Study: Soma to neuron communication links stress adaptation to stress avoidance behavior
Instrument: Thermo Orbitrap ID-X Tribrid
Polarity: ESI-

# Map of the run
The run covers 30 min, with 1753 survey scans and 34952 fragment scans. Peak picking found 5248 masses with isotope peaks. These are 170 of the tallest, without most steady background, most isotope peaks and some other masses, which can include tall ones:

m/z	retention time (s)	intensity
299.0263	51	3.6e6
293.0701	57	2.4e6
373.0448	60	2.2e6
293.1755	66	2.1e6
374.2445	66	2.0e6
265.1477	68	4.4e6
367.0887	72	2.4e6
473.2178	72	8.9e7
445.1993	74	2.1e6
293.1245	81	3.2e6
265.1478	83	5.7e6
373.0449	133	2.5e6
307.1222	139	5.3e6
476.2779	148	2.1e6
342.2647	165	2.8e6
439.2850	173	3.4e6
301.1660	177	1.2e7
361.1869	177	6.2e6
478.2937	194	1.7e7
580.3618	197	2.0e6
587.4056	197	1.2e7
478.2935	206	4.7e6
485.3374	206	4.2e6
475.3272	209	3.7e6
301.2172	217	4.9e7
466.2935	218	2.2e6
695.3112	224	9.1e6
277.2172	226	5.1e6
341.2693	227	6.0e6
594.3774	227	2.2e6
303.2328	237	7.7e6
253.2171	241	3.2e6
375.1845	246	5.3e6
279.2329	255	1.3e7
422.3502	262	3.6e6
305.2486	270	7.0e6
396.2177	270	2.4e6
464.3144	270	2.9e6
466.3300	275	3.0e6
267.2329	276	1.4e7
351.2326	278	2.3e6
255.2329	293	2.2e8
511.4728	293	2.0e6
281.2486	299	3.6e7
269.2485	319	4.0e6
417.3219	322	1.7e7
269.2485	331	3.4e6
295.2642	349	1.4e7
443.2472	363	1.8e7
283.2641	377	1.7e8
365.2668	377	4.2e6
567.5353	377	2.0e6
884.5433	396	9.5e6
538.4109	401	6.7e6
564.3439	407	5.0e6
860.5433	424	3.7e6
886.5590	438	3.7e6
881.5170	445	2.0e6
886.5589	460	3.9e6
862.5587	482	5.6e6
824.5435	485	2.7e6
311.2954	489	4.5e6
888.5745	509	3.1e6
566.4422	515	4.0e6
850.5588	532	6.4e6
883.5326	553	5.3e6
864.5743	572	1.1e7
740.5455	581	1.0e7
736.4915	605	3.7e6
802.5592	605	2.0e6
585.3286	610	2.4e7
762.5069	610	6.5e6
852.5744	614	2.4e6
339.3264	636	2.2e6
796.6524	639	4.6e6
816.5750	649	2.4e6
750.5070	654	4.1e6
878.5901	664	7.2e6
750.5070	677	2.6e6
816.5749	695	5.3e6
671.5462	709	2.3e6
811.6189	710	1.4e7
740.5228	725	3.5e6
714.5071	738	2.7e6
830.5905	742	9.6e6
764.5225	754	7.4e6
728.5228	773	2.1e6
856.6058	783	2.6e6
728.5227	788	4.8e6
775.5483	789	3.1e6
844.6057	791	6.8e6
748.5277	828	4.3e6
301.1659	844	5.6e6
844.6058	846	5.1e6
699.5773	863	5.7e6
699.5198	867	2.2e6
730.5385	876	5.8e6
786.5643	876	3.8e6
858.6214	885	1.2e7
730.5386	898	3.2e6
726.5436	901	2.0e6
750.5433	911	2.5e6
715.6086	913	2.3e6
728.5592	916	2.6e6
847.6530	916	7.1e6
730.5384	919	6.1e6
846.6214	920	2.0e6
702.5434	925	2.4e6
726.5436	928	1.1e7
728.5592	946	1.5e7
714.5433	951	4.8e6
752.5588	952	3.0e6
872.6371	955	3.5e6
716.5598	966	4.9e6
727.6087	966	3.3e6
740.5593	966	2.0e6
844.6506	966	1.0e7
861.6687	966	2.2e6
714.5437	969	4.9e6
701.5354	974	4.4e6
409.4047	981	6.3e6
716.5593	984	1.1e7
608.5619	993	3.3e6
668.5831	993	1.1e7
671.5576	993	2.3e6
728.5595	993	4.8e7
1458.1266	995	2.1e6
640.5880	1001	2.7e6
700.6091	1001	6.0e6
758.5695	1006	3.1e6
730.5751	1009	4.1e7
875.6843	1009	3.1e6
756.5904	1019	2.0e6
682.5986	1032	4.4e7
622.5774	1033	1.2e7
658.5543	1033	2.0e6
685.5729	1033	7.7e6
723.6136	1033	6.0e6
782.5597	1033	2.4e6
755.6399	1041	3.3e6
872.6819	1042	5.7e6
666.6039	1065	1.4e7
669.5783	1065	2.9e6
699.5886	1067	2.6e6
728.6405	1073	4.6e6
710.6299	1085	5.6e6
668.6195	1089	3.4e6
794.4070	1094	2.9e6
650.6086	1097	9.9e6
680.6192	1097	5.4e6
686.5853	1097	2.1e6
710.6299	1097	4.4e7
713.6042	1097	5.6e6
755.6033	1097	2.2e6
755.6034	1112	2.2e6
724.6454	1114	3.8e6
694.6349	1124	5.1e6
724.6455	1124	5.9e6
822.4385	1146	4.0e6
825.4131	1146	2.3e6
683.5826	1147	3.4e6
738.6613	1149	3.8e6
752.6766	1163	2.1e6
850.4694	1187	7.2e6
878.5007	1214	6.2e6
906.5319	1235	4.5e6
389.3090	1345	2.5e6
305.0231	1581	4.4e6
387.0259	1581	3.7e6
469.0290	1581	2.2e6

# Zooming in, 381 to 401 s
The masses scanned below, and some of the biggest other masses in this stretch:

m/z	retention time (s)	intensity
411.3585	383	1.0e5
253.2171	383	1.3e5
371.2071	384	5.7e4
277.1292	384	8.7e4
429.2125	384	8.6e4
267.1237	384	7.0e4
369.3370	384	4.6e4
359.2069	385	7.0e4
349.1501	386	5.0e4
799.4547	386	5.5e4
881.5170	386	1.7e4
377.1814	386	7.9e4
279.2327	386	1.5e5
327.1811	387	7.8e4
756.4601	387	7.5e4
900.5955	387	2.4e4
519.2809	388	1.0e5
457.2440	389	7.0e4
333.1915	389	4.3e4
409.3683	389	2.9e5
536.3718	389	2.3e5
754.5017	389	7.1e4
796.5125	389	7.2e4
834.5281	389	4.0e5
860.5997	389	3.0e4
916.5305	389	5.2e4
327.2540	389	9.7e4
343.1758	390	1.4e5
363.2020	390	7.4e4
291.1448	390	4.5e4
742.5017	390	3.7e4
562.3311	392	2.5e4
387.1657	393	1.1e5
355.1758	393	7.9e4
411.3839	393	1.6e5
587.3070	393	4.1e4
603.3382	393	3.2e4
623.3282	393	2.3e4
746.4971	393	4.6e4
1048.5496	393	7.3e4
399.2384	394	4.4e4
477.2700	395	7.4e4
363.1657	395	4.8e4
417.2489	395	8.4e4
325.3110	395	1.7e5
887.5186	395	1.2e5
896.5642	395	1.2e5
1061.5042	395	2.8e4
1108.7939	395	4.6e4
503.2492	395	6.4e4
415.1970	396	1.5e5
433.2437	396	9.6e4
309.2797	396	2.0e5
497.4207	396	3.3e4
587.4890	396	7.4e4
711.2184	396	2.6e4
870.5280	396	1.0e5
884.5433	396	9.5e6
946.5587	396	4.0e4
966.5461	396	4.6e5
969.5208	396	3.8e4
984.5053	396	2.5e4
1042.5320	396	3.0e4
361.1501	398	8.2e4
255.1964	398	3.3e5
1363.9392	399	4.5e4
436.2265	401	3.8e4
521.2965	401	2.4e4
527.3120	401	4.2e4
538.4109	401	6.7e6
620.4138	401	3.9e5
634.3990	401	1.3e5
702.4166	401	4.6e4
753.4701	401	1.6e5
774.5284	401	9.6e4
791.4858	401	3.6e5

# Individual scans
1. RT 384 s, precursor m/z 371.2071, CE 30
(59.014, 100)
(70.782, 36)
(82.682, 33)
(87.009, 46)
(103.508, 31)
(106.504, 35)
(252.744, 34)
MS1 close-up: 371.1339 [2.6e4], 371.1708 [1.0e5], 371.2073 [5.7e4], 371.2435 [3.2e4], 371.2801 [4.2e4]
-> Ion formula C19H31O7-; adduct and structure open. Much of the strong signal is not assigned to this ion. The spectrum may be mixed.

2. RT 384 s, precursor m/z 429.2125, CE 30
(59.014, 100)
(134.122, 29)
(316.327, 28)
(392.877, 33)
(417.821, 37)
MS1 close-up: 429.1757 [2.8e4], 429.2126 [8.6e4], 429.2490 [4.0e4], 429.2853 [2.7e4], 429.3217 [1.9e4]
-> Ion formula C21H33O9-; adduct and structure open. This scan alone may not settle the call. Much of the strong signal is not assigned to this ion. The spectrum may be mixed.

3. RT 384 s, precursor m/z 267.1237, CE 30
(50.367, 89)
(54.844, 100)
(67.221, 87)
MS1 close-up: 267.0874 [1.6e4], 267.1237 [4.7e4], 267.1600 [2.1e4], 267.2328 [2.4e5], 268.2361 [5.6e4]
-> Best ion formula, uncertain: C14H19O5-. This ion alone may not settle the call. The spectrum may be mixed.

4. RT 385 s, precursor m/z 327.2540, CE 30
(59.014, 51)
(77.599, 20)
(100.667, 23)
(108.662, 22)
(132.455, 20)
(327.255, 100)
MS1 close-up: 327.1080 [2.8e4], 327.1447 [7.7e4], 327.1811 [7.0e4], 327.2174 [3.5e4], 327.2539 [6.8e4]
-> Ion formula C19H35O4-; adduct and structure open. This scan alone may not settle the call. The spectrum may be mixed.

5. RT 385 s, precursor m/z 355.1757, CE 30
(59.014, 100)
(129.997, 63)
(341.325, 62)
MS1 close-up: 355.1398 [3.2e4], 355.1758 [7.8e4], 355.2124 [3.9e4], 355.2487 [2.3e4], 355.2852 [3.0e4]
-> Best ion formula, uncertain: C18H27O7-. This scan alone may not settle the call. The spectrum may be mixed.

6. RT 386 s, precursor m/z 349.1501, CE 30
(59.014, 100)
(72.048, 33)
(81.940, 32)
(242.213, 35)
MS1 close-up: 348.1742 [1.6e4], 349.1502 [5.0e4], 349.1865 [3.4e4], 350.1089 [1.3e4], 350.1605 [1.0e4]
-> Best ion formula, uncertain: C15H25O9-.
Assigned peaks: 59.014: C2H3O2-

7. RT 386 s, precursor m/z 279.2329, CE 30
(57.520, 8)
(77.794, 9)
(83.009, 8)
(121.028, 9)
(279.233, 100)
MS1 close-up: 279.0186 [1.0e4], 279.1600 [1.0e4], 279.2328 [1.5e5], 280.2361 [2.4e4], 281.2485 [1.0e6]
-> Best ion formula, uncertain: C18H31O2-. This ion alone may not settle the call.

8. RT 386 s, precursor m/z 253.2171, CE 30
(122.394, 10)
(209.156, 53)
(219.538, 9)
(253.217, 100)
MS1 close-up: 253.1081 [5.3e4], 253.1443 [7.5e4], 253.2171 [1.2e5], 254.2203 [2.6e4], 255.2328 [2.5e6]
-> Ion formula C16H29O2-; adduct and structure open. This scan alone may not settle the call. The spectrum may be mixed.
Assigned peaks: 209.156: C13H21O2-; 253.217: precursor

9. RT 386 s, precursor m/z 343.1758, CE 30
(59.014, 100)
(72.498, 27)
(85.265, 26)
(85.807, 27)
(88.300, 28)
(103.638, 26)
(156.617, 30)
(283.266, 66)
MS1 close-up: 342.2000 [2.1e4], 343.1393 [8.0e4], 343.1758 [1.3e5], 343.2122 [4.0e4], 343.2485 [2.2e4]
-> Ion formula C17H27O7-; adduct and structure open. This scan alone may not settle the call. Much of the strong signal is not assigned to this ion. The spectrum may be mixed.

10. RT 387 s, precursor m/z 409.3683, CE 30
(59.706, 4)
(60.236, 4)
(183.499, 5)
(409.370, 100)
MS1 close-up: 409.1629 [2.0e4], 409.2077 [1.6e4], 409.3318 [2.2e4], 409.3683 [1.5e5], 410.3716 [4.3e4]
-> Best ion formula, uncertain: C26H49O3-. This scan alone may not settle the call.

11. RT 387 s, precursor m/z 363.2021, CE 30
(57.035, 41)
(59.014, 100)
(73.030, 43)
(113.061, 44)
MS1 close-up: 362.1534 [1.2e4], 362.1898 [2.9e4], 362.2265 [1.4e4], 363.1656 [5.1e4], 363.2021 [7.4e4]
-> Ion formula C17H31O8-; adduct and structure open.
Assigned peaks: 57.035: C3H5O-; 59.014: C2H3O2-; 73.030: C3H5O2-; 113.061: C6H9O2-

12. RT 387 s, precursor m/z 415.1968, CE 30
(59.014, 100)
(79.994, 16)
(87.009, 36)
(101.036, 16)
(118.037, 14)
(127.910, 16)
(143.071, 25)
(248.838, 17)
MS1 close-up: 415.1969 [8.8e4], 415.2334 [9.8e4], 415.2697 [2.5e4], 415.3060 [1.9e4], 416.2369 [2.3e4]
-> Best ion formula, uncertain: C20H31O9-. This scan alone may not settle the call. The spectrum may be mixed.
Assigned peaks: 59.014: C2H3O2-; 87.009: C3H3O3-; 143.071: C7H11O3-

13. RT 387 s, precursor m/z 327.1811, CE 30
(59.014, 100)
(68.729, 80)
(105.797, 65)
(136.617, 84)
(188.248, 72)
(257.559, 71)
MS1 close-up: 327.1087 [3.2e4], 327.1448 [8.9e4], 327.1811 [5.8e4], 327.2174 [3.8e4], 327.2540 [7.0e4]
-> Ion formula C17H27O6-; adduct and structure open. This scan alone may not settle the call. The spectrum may be mixed.

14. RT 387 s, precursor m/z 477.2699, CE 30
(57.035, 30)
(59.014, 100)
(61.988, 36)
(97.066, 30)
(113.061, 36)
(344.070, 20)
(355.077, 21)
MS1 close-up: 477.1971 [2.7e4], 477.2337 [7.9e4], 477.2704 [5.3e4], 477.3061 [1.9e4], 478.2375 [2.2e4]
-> Best ion formula, uncertain: C23H41O10-. This scan alone may not settle the call. The spectrum may be mixed.
Assigned peaks: 57.035: C3H5O-; 59.014: C2H3O2-; 97.066: C6H9O-; 113.061: C6H9O2-

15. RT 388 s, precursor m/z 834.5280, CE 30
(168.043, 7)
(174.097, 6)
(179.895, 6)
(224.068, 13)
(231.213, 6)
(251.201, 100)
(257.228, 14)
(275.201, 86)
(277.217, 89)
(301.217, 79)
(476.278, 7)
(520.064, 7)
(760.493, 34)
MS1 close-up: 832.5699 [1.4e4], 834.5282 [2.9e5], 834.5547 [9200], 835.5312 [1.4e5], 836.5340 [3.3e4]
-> PC 36:7, C44H74NO8P, [M+CH3COO]-; phosphatidylcholine by its class-specific fragments.
Assigned peaks: 168.043: C4H11NO4P-; 224.068: C11H12O5-•; 251.201: C16H27O2-; 257.228: C19H29-; 275.201: C18H27O2-; 277.217: C18H29O2-; 301.217: C20H29O2-; 476.278: C23H43NO7P-; 760.493: C43H71NO8P-

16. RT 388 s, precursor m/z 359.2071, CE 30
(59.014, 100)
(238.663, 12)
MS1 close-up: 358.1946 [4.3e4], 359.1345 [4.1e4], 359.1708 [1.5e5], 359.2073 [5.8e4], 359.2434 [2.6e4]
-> Ion formula C18H31O7-; adduct and structure open. This scan alone may not settle the call. The spectrum may be mixed.
Assigned peaks: 59.014: C2H3O2-

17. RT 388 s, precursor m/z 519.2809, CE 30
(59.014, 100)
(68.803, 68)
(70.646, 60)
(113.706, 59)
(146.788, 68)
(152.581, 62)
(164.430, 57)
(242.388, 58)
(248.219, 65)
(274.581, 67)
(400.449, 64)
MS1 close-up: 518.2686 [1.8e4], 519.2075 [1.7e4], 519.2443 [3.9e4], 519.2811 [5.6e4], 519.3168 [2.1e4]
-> Best ion formula, uncertain: C25H43O11-. This ion alone may not settle the call. Much of the strong signal is not assigned to this ion. The spectrum may be mixed.

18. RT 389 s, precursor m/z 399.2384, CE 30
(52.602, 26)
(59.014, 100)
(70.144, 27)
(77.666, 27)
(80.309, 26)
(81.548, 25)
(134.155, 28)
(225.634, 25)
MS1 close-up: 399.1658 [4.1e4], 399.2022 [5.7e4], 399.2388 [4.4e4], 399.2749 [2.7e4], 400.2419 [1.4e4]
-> Ion formula C21H35O7-; adduct and structure open. This scan alone may not settle the call. Much of the strong signal is not assigned to this ion. The spectrum may be mixed.

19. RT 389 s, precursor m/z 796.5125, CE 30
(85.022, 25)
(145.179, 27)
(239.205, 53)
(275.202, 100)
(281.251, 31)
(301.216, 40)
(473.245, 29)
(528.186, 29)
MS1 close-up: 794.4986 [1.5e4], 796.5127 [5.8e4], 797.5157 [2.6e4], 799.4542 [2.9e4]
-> Best ion formula, uncertain: C43H75NO10P-. This scan alone may not settle the call.

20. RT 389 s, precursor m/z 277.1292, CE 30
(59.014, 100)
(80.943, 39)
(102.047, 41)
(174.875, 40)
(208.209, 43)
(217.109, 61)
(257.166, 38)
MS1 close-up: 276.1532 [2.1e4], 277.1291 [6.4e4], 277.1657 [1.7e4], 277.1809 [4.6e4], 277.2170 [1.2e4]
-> Ion formula C12H21O7-; adduct and structure open. This scan alone may not settle the call. The spectrum may be mixed.
Assigned peaks: 59.014: C2H3O2-; 102.047: C8H6-•; 217.109: C10H17O5-

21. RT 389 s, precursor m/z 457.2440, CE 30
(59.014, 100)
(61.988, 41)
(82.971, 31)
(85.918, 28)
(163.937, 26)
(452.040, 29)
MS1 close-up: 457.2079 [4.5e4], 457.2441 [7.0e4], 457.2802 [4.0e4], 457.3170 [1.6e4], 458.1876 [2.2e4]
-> Best ion formula, uncertain: C23H37O9-. This scan alone may not settle the call. Much of the strong signal is not assigned to this ion. The spectrum may be mixed.

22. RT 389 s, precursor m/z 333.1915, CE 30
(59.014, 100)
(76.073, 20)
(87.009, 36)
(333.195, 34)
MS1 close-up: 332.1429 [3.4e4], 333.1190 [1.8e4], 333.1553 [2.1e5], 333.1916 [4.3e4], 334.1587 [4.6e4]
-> Ion formula C16H29O7-; adduct and structure open.
Assigned peaks: 59.014: C2H3O2-; 87.009: C3H3O3-; 333.195: precursor

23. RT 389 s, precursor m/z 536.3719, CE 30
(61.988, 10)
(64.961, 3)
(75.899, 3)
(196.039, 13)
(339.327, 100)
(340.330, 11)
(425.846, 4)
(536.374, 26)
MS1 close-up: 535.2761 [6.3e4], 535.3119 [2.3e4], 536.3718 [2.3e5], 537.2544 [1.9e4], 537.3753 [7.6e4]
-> LPE 22:0, C27H56NO7P, [M-H]-; lysophosphatidylethanolamine by its class-specific fragments.
Assigned peaks: 196.039: C5H11NO5P-; 339.327: C22H43O2-; 536.374: precursor

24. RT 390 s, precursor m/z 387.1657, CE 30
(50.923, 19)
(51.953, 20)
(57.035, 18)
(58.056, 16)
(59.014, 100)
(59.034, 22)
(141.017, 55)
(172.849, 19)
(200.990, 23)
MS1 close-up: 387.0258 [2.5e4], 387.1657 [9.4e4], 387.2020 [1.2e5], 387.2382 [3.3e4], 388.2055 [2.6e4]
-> Ion formula C18H27O9-; adduct and structure open. This scan alone may not settle the call. Much of the strong signal is not assigned to this ion. The spectrum may be mixed.

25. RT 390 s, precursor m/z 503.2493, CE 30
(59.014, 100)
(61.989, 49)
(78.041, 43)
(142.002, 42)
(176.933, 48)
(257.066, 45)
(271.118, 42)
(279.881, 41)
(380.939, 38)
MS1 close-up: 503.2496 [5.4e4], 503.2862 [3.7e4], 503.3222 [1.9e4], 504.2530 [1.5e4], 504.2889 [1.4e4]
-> Best ion formula, uncertain: C24H39O11-. This ion alone may not settle the call. Much of the strong signal is not assigned to this ion. The spectrum may be mixed.

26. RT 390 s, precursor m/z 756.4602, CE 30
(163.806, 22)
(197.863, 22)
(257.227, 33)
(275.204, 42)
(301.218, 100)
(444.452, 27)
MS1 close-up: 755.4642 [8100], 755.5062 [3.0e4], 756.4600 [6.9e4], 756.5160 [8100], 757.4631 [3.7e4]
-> A weak lead: PE 38:9, C43H68NO8P, [M-H]-. This scan alone may not settle the call.
Assigned peaks: 257.227: C19H29-

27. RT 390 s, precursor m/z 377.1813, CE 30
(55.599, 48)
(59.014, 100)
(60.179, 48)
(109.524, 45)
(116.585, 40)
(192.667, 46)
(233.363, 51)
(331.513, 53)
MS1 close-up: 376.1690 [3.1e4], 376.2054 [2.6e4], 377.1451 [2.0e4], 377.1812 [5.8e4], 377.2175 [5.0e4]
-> Best ion formula, uncertain: C17H29O9-. This scan alone may not settle the call. Much of the strong signal is not assigned to this ion. The spectrum may be mixed.

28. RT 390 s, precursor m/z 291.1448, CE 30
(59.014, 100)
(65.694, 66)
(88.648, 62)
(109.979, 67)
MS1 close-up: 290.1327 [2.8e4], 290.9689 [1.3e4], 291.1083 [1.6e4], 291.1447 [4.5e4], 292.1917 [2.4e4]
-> Ion formula C13H23O7-; adduct and structure open. This ion alone may not settle the call. Much of the strong signal is not assigned to this ion.

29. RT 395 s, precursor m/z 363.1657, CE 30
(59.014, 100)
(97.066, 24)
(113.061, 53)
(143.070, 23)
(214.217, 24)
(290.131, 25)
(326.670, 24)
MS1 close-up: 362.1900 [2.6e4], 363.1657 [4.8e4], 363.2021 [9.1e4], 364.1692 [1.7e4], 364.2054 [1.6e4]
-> Ion formula C16H27O9-; adduct and structure open.
Assigned peaks: 59.014: C2H3O2-; 97.066: C6H9O-; 113.061: C6H9O2-; 143.070: C7H11O3-

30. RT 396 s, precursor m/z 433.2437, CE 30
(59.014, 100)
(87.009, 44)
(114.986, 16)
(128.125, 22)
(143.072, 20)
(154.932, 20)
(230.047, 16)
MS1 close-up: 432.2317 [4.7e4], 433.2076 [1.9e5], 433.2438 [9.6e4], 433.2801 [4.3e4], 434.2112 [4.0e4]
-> Ion formula C21H37O9-; adduct and structure open. This ion alone may not settle the call.
Assigned peaks: 59.014: C2H3O2-; 87.009: C3H3O3-; 143.072: C7H11O3-

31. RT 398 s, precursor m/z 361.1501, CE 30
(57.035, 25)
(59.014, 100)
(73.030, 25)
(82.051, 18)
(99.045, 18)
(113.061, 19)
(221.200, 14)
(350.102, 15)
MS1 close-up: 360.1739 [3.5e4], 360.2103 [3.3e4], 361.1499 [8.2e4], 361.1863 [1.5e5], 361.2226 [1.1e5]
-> Ion formula C16H25O9-; adduct and structure open.
Assigned peaks: 57.035: C3H5O-; 59.014: C2H3O2-; 73.030: C3H5O2-; 99.045: C5H7O2-; 113.061: C6H9O2-

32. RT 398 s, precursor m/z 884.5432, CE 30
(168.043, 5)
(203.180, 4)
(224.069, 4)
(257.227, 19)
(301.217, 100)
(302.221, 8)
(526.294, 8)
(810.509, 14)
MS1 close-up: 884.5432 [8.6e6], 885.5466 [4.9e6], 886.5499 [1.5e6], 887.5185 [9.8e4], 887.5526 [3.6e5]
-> PC 20:5_20:5, C48H76NO8P, [M+CH3COO]-; phosphatidylcholine by its class-specific fragments.
Assigned peaks: 168.043: C4H11NO4P-; 257.227: C19H29-; 301.217: C20H29O2-; 526.294: C27H45NO7P-; 810.509: C47H73NO8P-

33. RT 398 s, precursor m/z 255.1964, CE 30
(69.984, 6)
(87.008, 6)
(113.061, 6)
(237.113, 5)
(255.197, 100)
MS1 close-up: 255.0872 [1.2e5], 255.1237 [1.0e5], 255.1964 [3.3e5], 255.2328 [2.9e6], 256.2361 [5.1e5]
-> Ion formula C15H27O3-; adduct and structure open.
Assigned peaks: 87.008: C3H3O3-; 113.061: C6H9O2-; 255.197: precursor

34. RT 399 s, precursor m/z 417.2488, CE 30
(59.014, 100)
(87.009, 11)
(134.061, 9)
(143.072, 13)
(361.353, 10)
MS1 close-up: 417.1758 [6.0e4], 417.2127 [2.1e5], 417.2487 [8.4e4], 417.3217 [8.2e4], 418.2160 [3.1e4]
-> Ion formula C21H37O8-; adduct and structure open.
Assigned peaks: 59.014: C2H3O2-; 87.009: C3H3O3-; 143.072: C7H11O3-

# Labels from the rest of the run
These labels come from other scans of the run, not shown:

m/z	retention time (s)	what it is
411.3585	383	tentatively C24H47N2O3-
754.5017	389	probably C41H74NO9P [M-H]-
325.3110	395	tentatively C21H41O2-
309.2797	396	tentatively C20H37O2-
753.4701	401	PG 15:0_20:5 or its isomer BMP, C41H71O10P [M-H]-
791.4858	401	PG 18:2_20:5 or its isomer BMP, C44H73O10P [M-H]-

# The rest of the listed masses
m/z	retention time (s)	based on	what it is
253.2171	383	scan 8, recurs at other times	probably C16H29O2- (the spectrum may be mixed) (perhaps background, or a peak's tail)
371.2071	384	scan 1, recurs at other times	probably C19H31O7- (the spectrum may be mixed) (perhaps background, or a peak's tail)
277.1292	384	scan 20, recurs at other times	probably C12H21O7- (the spectrum may be mixed) (perhaps background, or a peak's tail)
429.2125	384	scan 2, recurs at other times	probably C21H33O9- (the spectrum may be mixed) (perhaps background, or a peak's tail)
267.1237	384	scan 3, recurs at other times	tentatively C14H19O5- (the spectrum may be mixed) (perhaps background, or a peak's tail)
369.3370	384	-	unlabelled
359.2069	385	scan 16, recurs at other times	probably C18H31O7- (the spectrum may be mixed) (perhaps background, or a peak's tail)
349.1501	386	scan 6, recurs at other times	tentatively C15H25O9- (perhaps background, or a peak's tail)
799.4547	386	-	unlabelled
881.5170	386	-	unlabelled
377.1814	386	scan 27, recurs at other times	tentatively C17H29O9- (the spectrum may be mixed) (perhaps background, or a peak's tail)
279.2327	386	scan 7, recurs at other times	tentatively C18H31O2- (perhaps background, or a peak's tail)
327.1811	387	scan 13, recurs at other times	probably C17H27O6- (the spectrum may be mixed) (perhaps background, or a peak's tail)
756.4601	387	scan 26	tentatively PE 38:9, C43H68NO8P [M-H]-
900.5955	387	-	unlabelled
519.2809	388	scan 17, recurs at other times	tentatively C25H43O11- (the spectrum may be mixed) (perhaps background, or a peak's tail)
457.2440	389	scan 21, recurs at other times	tentatively C23H37O9- (the spectrum may be mixed) (perhaps background, or a peak's tail)
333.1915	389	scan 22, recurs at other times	C16H29O7- (perhaps background, or a peak's tail)
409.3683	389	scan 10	tentatively C26H49O3-
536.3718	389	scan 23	LPE 22:0, C27H56NO7P [M-H]-
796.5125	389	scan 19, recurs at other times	tentatively C43H75NO10P- (perhaps background, or a peak's tail)
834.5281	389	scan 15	PC 36:7, C44H74NO8P [M+CH3COO]-
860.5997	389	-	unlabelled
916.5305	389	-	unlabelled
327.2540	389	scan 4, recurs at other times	probably C19H35O4- (the spectrum may be mixed) (perhaps background, or a peak's tail)
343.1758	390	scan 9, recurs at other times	probably C17H27O7- (the spectrum may be mixed) (perhaps background, or a peak's tail)
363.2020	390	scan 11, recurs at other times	C17H31O8- (perhaps background, or a peak's tail)
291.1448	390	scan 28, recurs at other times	probably C13H23O7- (the spectrum may be mixed) (perhaps background, or a peak's tail)
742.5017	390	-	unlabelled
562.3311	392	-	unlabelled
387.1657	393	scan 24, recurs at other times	probably C18H27O9- (the spectrum may be mixed) (perhaps background, or a peak's tail)
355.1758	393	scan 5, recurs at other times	tentatively C18H27O7- (the spectrum may be mixed) (perhaps background, or a peak's tail)
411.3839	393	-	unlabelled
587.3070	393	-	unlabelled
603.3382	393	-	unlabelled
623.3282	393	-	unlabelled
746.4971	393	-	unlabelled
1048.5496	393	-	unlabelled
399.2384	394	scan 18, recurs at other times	probably C21H35O7- (the spectrum may be mixed) (perhaps background, or a peak's tail)
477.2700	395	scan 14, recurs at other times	tentatively C23H41O10- (the spectrum may be mixed) (perhaps background, or a peak's tail)
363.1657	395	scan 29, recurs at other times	C16H27O9- (perhaps background, or a peak's tail)
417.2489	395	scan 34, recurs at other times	C21H37O8- (perhaps background, or a peak's tail)
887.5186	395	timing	probably [M+NO3]- of the molecule that gives 884.5433 (PC 20:5_20:5)
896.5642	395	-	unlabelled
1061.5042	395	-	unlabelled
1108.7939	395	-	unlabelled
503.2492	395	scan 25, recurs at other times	tentatively C24H39O11- (the spectrum may be mixed) (perhaps background, or a peak's tail)
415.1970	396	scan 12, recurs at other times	tentatively C20H31O9- (the spectrum may be mixed) (perhaps background, or a peak's tail)
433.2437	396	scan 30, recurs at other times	probably C21H37O9- (perhaps background, or a peak's tail)
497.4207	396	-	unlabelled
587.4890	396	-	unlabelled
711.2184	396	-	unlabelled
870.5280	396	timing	probably [M+HCOO]- of the molecule that gives 884.5433 (PC 20:5_20:5)
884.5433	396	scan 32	PC 20:5_20:5, C48H76NO8P [M+CH3COO]-
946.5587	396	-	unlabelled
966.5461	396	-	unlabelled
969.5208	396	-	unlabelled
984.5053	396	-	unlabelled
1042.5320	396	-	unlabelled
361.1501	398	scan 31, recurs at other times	C16H25O9- (perhaps background, or a peak's tail)
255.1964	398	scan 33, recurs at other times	C15H27O3- (perhaps background, or a peak's tail)
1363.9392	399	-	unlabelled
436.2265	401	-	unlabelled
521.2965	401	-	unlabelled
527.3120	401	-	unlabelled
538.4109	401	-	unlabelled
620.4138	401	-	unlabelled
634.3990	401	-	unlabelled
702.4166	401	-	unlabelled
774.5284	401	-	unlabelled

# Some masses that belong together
- At 396 s, 3 masses probably come from one molecule, PC 20:5_20:5 (C48H76NO8P): 884.5433 [M+CH3COO]-, 870.5280 [M+HCOO]- and 887.5186 [M+NO3]-.